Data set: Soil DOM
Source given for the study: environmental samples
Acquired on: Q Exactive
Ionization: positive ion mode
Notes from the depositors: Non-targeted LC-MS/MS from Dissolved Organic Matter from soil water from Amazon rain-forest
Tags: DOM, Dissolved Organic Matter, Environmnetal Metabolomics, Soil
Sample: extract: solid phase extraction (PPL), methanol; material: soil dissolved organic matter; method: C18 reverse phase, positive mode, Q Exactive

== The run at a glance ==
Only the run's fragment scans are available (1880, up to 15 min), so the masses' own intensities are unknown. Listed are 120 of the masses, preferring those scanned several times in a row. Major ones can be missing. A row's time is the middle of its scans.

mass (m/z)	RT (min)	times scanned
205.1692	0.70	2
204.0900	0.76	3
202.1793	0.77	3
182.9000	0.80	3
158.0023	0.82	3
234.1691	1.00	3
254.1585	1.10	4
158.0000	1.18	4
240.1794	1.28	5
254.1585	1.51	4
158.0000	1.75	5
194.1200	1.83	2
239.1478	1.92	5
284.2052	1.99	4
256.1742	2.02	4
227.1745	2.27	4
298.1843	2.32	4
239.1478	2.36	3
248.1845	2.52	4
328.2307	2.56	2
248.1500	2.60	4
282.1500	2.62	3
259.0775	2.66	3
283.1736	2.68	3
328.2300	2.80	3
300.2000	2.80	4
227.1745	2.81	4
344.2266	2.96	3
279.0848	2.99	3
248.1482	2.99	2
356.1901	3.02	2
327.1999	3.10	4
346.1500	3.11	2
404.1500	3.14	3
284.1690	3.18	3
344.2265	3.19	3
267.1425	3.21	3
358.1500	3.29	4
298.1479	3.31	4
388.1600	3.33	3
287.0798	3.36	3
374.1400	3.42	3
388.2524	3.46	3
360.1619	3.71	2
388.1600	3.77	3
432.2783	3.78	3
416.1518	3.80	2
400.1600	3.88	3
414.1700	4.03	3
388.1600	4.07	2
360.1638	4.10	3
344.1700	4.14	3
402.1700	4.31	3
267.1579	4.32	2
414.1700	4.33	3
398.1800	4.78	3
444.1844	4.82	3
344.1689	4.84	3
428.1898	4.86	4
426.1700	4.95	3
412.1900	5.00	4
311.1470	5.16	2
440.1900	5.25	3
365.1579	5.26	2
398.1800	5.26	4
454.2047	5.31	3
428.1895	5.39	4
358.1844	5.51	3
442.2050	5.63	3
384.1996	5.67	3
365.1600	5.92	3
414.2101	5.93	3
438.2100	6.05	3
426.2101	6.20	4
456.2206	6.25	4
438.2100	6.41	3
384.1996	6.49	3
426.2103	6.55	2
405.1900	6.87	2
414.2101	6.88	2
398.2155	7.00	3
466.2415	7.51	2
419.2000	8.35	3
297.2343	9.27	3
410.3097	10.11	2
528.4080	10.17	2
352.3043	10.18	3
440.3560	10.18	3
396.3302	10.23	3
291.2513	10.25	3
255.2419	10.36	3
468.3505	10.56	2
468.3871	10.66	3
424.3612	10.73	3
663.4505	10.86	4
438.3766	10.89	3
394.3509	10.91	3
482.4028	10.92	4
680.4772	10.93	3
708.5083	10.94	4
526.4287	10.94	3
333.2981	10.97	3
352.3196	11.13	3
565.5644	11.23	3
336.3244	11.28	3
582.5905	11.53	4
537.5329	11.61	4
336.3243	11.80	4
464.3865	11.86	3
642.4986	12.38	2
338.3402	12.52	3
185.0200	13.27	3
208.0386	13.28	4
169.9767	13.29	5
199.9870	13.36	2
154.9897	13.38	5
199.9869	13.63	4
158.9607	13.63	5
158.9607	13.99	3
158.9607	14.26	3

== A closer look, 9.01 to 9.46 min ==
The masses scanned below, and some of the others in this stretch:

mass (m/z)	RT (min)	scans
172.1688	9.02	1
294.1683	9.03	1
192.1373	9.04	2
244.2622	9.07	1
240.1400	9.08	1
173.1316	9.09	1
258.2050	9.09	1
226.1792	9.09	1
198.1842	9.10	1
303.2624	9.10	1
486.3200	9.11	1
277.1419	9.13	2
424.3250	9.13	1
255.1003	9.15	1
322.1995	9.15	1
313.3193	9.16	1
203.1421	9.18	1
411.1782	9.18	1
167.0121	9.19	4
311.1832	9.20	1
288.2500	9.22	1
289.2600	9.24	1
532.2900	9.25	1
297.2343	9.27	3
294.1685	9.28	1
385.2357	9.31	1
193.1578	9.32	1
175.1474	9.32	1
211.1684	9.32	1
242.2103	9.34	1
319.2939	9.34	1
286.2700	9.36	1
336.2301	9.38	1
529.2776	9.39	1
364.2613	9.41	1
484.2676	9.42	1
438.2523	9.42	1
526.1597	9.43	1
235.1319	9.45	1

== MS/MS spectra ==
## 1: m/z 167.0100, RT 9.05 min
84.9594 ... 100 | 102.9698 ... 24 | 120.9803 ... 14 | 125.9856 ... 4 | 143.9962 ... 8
Reads as calcium adduct ion (CaC3H8N2O2Na+). Estimated probability 0.86.

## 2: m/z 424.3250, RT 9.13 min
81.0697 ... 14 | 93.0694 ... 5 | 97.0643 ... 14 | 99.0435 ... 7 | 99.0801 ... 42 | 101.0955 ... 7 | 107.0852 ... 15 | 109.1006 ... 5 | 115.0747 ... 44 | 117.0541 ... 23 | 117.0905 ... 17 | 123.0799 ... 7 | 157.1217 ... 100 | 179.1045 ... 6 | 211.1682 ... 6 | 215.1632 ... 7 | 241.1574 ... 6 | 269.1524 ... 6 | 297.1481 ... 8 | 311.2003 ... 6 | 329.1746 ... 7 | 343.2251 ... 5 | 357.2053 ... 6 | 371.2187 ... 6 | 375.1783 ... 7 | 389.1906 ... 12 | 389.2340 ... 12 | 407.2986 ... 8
Ion C21H46NO7+, likely [M+NH4]+ of C21H42O7; structure open. Estimated probability 0.92.
Chance of each structure for C21H42O7 [M+NH4]+:
C=CCOCC(C)OCC(C)OCC(C)OCC(C)OCC(C)OCC(C)O: 41%
none of these: 59%

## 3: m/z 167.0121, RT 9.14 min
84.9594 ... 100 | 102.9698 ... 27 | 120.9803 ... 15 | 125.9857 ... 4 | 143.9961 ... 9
Reads as inorganic or metal-containing ion. Estimated probability 0.80.

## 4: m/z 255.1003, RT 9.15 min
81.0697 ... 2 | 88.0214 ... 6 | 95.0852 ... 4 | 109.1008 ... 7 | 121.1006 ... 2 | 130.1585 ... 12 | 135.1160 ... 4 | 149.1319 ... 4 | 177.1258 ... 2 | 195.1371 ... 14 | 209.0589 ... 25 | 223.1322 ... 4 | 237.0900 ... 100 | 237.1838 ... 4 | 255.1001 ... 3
Precursor loses H2O to 237.0900, C2H6O to 209.0589. Fragment formulas: 237.0900 C16H13O2+, 209.0589 C14H9O2+. Ion C16H15O3+, likely [M+H]+ of C16H14O3; structure open. Estimated probability 0.89.

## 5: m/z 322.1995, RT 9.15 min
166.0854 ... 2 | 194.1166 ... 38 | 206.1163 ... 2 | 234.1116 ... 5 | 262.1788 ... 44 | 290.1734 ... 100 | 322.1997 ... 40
Ion C18H28NO4+, likely [M+H]+ of C18H27NO4; structure open. Estimated probability 0.88.
Chance of each structure for C18H27NO4 [M+H]+:
CCCC(=C1C(=O)CC(C)(C)C(C(=O)OC)C1=O)N1CCCC1: 48%
CCCC(=O)C1=C(N2CCCC2)CC(C)(C)C(C(=O)OC)C1=O: 9%
none of these: 43%

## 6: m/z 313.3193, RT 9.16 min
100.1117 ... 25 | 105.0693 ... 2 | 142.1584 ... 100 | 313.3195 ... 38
Fragments: 142.1584 C9H20N+, 100.1117 C6H14N+. Ion C19H41N2O+, likely [M+H]+ of C19H40N2O; structure open. Estimated probability 0.72.
Chance of each structure for C19H40N2O [M+H]+:
N,N-dibutyl-3-(dibutylamino)propanamide, CCCCN(CCCC)CCC(=O)N(CCCC)CCCC: 26%
CCCCCN(CCCC)C(=O)CN(CCCC)CCCC (in silico): 7%
none of these: 67%

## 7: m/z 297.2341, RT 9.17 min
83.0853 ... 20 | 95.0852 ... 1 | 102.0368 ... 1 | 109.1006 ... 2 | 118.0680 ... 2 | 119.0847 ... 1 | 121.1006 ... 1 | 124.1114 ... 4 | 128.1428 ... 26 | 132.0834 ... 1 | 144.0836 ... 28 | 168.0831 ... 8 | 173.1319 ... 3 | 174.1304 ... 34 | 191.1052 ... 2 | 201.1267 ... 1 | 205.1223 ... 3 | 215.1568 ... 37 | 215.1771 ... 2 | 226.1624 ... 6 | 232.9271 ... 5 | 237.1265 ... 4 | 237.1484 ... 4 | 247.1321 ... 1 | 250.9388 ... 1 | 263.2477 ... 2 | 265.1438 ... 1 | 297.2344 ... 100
Small ions: 128.1428 C8H18N+, 124.1114 C8H14N+, 83.0853 C6H11+. Ranked ion formulas (unconfirmed): C17H33N2S+, score 0.39. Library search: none.

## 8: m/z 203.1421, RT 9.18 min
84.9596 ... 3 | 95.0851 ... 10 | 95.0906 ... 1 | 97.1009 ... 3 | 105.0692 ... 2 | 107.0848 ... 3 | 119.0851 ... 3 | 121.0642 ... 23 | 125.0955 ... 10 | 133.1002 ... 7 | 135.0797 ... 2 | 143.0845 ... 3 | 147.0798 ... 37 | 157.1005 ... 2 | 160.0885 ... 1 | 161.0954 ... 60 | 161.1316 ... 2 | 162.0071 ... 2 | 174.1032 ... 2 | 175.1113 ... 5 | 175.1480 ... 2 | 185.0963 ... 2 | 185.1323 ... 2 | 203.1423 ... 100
Ion formula C14H19O+; adduct and structure open. Estimated probability 1.00.

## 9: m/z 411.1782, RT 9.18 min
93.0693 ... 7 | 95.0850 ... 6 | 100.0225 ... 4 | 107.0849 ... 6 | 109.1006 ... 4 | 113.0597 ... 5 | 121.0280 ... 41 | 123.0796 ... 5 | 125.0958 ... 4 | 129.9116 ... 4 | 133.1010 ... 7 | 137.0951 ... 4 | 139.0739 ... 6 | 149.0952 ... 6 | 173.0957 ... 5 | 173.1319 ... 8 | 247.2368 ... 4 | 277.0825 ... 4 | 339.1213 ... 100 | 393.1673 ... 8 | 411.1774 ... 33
Fragment formulas: 393.1673 C24H25O5+, 339.1213 C20H19O5+, 121.0280 C7H5O2+. Ion formula probably C24H27O6+. Estimated probability 0.76.

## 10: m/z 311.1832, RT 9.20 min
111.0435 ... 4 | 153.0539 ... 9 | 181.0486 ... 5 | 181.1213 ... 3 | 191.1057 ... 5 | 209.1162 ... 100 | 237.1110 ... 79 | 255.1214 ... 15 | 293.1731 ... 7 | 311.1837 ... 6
Precursor loses C4H8 to 255.1214. Peaks explained: 237.1110 C13H17O4+, 209.1162 C12H17O3+. Ion C17H27O5+, likely [M+H]+ of C17H26O5; structure open. Estimated probability 0.83.

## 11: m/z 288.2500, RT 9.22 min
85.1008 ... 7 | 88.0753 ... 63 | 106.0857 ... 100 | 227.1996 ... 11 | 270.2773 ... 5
Small ions: 88.0753 C4H10NO+, 85.1008 C6H13+. Formula: undetermined. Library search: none.

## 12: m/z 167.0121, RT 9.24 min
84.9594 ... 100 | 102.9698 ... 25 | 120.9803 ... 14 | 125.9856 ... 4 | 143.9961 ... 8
Reads as inorganic or metal-containing ion. Estimated probability 0.80.

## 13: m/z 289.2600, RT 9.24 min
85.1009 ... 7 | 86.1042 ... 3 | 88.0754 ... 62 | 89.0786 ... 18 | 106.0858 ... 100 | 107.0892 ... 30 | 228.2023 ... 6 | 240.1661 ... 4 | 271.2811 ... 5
Small ions: 106.0858 C4H12NO2+, 88.0754 C4H10NO+, 85.1009 C6H13+. Formula: undetermined. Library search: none.

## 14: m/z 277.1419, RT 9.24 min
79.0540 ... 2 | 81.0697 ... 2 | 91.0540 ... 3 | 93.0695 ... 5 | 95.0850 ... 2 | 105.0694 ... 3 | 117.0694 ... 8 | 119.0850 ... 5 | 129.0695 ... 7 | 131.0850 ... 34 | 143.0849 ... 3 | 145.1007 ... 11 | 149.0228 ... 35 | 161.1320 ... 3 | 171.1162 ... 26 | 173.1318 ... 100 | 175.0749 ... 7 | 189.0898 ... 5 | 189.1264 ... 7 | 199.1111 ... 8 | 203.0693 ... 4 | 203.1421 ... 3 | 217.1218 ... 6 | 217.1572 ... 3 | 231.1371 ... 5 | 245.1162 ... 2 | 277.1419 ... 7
Assigned product ions: 173.1318 C13H17+, 149.0228 C8H5O3+, 131.0850 C10H11+. Ion formula C16H21O4+; adduct and structure open. Estimated probability 1.00.

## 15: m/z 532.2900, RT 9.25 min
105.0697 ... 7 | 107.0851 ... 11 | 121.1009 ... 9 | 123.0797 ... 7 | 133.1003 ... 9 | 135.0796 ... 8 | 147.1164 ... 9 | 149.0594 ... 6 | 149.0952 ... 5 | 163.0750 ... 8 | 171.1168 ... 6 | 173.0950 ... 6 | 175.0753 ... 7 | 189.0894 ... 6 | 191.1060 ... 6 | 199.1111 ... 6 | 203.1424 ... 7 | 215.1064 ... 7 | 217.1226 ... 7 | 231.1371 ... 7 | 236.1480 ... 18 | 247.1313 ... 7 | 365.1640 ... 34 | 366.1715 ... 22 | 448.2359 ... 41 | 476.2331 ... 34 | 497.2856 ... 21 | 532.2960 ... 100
Small ions: 147.1164 C11H15+, 135.0796 C9H11O+, 133.1003 C10H13+, 121.1009 C9H13+, 107.0851 C8H11+. Formula: undetermined. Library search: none.

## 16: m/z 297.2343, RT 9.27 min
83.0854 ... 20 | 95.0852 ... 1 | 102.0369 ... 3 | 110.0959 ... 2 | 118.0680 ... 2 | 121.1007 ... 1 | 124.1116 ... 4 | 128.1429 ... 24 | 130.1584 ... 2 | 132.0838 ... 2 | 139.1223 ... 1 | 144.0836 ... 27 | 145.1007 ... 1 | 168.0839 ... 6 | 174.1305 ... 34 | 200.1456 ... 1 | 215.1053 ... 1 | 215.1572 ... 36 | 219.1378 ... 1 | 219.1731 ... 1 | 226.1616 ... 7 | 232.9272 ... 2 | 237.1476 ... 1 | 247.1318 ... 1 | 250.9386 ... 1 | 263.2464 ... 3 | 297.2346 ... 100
Ranked ion formulas (unconfirmed): C17H33N2S+, score 0.57. The first would be C17H32N2S as [M+H]+. Assuming C17H33N2S+: assigned product ions: 215.1572 C11H23N2S+, 174.1305 C9H20NS+. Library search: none.

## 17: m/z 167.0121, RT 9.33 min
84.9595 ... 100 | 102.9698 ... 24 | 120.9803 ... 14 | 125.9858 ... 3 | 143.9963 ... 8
Reads as inorganic or metal-containing ion. Estimated probability 0.80.

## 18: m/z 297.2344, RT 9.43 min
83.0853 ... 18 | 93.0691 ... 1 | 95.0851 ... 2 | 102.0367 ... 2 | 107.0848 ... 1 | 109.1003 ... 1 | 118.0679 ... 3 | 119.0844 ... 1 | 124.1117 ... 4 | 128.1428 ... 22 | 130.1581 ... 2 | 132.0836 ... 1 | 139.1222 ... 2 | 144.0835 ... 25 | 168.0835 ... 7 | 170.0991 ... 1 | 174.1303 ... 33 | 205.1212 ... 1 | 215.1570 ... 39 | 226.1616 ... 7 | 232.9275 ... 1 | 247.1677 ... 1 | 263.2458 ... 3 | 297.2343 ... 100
Ranked ion formulas (unconfirmed): C17H33N2S+, score 0.59. The first would be C17H32N2S as [M+H]+. Assuming C17H33N2S+: peaks explained: 215.1570 C11H23N2S+, 174.1303 C9H20NS+, 144.0835 C7H14NS+, 128.1428 C8H18N+. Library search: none.

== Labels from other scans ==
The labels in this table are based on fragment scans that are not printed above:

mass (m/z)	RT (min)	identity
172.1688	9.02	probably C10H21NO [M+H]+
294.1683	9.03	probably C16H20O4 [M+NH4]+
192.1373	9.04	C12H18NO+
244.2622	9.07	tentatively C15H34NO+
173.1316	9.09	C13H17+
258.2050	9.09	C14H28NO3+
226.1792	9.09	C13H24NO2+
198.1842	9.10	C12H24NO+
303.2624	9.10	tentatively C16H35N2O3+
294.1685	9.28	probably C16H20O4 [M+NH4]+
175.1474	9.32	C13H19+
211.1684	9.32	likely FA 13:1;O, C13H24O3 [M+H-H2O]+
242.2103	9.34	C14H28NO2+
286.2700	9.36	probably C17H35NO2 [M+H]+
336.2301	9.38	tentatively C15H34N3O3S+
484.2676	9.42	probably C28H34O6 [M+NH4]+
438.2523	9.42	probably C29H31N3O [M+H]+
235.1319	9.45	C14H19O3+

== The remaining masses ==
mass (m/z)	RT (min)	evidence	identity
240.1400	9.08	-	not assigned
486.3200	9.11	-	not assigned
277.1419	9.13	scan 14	C16H21O4+
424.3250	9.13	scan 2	probably C21H42O7 [M+NH4]+
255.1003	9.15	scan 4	probably C16H14O3 [M+H]+
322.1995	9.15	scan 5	probably C18H27NO4 [M+H]+
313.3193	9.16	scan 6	probably C19H40N2O [M+H]+
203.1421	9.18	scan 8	C14H19O+
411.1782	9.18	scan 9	tentatively C24H27O6+
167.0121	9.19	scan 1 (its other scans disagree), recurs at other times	probably a calcium adduct ion (perhaps background, or a peak's tail)
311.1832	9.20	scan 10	probably C17H26O5 [M+H]+
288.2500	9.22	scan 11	not assigned
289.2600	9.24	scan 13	not assigned
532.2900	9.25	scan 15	not assigned
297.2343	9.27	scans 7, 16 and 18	not assigned
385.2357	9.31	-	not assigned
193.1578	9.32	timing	probably [M+H-2H2O]+ of the molecule that gives 211.1684 (likely FA 13:1;O)
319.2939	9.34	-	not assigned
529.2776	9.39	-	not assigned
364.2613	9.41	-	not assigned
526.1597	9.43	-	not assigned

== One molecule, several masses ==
- At 9.32 min, 2 masses probably come from one molecule, likely FA 13:1;O (C13H24O3): 211.1684 [M+H-H2O]+ and 193.1578 [M+H-2H2O]+.